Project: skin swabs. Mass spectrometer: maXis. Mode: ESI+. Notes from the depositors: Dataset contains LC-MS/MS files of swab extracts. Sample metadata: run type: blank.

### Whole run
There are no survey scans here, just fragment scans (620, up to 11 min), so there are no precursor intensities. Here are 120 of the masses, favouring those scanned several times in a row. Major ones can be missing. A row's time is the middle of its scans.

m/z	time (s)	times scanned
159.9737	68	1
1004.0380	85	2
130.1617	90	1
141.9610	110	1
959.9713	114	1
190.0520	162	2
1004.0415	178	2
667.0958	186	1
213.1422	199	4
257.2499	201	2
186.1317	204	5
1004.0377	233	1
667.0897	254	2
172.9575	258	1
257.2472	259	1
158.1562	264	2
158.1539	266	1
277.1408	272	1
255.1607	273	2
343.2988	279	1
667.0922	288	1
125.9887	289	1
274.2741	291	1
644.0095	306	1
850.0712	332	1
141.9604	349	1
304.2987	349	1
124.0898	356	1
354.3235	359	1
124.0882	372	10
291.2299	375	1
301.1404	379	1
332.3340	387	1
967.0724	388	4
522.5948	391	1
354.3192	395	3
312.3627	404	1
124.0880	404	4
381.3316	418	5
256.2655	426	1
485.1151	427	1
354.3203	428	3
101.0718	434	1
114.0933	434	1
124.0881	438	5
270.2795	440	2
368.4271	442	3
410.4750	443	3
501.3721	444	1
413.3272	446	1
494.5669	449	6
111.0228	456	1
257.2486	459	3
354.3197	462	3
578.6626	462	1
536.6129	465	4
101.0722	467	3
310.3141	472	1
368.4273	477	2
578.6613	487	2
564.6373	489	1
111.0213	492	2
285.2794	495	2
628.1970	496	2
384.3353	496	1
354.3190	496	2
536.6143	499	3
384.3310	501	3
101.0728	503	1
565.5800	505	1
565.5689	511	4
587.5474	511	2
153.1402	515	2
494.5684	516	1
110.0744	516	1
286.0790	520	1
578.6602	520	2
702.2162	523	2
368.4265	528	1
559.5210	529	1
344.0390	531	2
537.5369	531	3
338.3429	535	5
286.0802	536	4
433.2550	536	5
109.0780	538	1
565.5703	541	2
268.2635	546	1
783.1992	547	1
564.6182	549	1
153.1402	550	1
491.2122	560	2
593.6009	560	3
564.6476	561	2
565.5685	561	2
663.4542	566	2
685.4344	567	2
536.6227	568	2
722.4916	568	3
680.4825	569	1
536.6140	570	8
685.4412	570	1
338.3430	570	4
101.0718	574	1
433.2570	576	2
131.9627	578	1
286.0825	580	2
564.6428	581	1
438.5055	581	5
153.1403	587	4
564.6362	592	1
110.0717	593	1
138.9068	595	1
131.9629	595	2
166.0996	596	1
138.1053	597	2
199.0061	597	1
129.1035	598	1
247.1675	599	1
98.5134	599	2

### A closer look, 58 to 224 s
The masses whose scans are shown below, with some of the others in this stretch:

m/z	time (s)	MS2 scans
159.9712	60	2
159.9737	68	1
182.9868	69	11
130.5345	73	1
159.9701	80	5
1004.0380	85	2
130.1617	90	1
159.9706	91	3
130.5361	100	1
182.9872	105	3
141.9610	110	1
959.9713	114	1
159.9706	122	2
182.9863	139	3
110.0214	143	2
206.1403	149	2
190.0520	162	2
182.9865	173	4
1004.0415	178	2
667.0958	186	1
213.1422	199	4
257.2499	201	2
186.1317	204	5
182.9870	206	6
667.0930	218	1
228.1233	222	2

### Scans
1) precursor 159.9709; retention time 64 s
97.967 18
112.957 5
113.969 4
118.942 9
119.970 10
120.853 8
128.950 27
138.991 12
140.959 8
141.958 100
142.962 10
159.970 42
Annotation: Tentative composition C4H2NO4S+. This scan alone may not settle the call.
Annotated peaks:
  m/z 141.958 C4NO3S+ loss of H2O
  m/z 159.970 precursor

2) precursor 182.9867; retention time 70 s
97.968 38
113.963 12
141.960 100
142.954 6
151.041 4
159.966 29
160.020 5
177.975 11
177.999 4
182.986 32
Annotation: Likely inorganic or metal-containing ion.

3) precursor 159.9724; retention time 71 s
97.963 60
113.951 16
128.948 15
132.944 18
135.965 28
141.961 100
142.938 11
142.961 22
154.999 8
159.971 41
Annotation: Likely inorganic or metal-containing ion. This scan alone may not settle the call.

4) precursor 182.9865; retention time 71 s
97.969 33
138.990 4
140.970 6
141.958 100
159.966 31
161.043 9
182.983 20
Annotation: Likely inorganic or metal-containing ion.

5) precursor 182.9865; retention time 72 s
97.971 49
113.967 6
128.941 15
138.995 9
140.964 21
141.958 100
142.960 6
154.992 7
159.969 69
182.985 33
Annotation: Likely inorganic or metal-containing ion.

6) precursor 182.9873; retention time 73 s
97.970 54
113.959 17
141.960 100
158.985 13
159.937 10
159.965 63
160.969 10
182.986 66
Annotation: Likely inorganic or metal-containing ion.

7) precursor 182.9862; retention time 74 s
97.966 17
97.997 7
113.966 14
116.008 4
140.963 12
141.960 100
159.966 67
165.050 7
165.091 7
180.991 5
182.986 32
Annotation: Likely inorganic or metal-containing ion.

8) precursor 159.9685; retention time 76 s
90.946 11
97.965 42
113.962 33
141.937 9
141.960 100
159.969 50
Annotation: Tentative composition C4H2NO4S+.
Annotated peaks:
  m/z 141.960 C4NO3S+ loss of H2O
  m/z 159.969 precursor

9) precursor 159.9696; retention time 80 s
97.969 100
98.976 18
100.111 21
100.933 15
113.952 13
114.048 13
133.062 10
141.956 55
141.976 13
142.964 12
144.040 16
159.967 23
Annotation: Tentative composition C4H2NO4S+. This scan alone may not settle the call.

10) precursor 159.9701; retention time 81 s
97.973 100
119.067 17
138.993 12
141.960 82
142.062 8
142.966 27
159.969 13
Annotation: Tentative composition C4H2NO4S+. This scan alone may not settle the call. Some main peaks are unassigned, so the spectrum may be mixed.

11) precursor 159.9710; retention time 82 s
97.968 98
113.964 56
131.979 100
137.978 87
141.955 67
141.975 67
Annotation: Likely inorganic or metal-containing ion.

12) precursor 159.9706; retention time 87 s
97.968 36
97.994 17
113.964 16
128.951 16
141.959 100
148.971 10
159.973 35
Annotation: Tentative composition C4H2NO4S+. This scan alone may not settle the call.
Annotated peaks:
  m/z 97.968 C3NOS+ loss of CH2O3
  m/z 113.964 C3NO2S+ loss of CH2O2
  m/z 141.959 C4NO3S+ loss of H2O

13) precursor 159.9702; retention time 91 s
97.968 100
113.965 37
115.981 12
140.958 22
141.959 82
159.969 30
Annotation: Tentative composition C4H2NO4S+. This scan alone may not settle the call.
Annotated peaks:
  m/z 97.968 C3NOS+ loss of CH2O3
  m/z 113.965 C3NO2S+ loss of CH2O2
  m/z 115.981 C3H2NO2S+ loss of CO2
  m/z 141.959 C4NO3S+ loss of H2O
  m/z 159.969 precursor

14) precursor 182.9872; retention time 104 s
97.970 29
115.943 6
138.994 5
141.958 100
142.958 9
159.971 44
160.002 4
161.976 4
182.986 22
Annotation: Likely inorganic or metal-containing ion.

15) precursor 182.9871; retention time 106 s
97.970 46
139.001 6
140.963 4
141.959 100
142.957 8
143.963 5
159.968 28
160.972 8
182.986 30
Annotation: Likely inorganic or metal-containing ion.

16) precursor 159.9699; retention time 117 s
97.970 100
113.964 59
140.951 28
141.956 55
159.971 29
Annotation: Tentative composition C4H2NO4S+.
Annotated peaks:
  m/z 97.970 C3NOS+ loss of CH2O3
  m/z 113.964 C3NO2S+ loss of CH2O2
  m/z 159.971 precursor
Structure candidates for C4HNO4S [M+H]+, most likely first:
  2,3-dioxo-1-thionitrosocyclopropane-1-carboxylic acid, O=C(O)C1(N=S)C(=O)C1=O, p=0.14
  something else, p=0.86

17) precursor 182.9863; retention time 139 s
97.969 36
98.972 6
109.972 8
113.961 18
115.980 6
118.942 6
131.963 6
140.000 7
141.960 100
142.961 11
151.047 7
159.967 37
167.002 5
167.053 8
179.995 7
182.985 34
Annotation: Likely inorganic or metal-containing ion.

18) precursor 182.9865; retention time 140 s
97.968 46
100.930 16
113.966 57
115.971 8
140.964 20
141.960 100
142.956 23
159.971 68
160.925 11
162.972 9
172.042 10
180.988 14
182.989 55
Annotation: Likely inorganic or metal-containing ion.

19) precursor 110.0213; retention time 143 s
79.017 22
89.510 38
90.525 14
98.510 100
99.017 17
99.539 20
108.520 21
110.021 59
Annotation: Likely inorganic or metal-containing ion. This scan alone may not settle the call.

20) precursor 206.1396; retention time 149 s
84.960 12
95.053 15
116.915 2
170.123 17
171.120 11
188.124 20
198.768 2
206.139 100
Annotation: The ion is C9H20NO4+. This scan alone may not settle the call.

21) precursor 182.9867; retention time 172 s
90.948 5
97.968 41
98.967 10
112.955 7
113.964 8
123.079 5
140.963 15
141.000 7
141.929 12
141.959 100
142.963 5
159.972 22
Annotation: Likely inorganic or metal-containing ion.

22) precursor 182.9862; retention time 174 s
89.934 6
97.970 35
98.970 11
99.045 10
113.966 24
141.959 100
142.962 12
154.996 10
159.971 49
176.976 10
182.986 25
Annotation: Likely inorganic or metal-containing ion.

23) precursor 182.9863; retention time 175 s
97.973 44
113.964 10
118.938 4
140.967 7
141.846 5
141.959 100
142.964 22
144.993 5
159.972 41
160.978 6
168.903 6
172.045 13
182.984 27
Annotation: Probably not a sample metabolite as such: iron adduct ion, FeC5H7N2O2+.

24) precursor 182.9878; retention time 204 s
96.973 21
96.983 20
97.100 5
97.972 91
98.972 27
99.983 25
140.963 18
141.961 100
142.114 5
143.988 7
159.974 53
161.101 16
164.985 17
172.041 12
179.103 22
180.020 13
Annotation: Likely inorganic or metal-containing ion. This scan alone may not settle the call.

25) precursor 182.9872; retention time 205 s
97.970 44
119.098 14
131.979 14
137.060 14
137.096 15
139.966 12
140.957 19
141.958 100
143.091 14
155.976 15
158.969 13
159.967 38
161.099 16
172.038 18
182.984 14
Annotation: Likely inorganic or metal-containing ion. This scan alone may not settle the call.

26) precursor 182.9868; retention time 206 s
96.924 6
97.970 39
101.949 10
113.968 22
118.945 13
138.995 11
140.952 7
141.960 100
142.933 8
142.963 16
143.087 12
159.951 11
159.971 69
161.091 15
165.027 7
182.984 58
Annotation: Likely inorganic or metal-containing ion.

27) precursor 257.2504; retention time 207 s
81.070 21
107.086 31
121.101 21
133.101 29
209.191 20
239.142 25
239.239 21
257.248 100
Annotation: Tentative composition C16H33O2+. This scan alone may not settle the call.
Annotated peaks:
  m/z 81.070 C6H9+
  m/z 107.086 C8H11+
  m/z 121.101 C9H13+
  m/z 209.191 C14H25O+
  m/z 239.239 C16H31O+ loss of H2O
  m/z 257.248 precursor
Structure candidates for C16H32O2 [M+H]+, most likely first:
  Dodecyl isobutyrate, CCCCCCCCCCCCOC(=O)C(C)C, p=0.21
  Dodecyl butyrate, CCCCCCCCCCCCOC(=O)CCC, p=0.04
  something else, p=0.75

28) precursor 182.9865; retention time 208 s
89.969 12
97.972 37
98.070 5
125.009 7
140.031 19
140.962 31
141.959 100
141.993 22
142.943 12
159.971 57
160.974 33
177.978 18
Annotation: Probably not a sample metabolite as such: iron adduct ion, FeC5H7N2O2+.

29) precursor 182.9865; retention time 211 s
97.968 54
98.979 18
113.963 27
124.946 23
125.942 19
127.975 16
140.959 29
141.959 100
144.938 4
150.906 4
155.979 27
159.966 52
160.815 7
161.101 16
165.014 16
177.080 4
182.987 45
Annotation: Likely inorganic or metal-containing ion. This scan alone may not settle the call.

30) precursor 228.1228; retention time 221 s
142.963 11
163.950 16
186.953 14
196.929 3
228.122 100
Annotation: Tentative composition C11H18NO4+.

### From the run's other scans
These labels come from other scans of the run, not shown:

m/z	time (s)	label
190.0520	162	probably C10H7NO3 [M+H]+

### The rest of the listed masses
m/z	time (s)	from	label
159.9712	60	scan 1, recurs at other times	tentatively C4H2NO4S+ (perhaps background, or a peak's tail)
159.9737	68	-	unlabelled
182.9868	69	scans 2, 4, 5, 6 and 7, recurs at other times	probably an inorganic or metal-containing ion (perhaps background, or a peak's tail)
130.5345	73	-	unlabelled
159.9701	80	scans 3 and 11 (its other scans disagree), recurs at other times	probably an inorganic or metal-containing ion (perhaps background, or a peak's tail)
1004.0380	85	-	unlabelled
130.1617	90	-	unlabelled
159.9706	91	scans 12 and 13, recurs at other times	tentatively C4H2NO4S+ (perhaps background, or a peak's tail)
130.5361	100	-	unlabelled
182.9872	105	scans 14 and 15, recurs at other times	probably an inorganic or metal-containing ion (perhaps background, or a peak's tail)
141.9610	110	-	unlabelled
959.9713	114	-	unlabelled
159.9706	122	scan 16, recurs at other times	tentatively C4H2NO4S+ (perhaps background, or a peak's tail)
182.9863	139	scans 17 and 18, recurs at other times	probably an inorganic or metal-containing ion (perhaps background, or a peak's tail)
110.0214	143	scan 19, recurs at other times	probably an inorganic or metal-containing ion (perhaps background, or a peak's tail)
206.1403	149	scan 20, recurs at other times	probably C9H20NO4+ (perhaps background, or a peak's tail)
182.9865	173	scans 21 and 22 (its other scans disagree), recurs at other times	probably an inorganic or metal-containing ion (perhaps background, or a peak's tail)
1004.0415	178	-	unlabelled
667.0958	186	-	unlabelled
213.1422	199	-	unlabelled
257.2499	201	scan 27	tentatively C16H33O2+
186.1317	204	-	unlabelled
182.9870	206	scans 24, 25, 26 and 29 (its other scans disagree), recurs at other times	probably an inorganic or metal-containing ion (perhaps background, or a peak's tail)
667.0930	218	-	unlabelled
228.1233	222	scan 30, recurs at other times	tentatively C11H18NO4+ (perhaps background, or a peak's tail)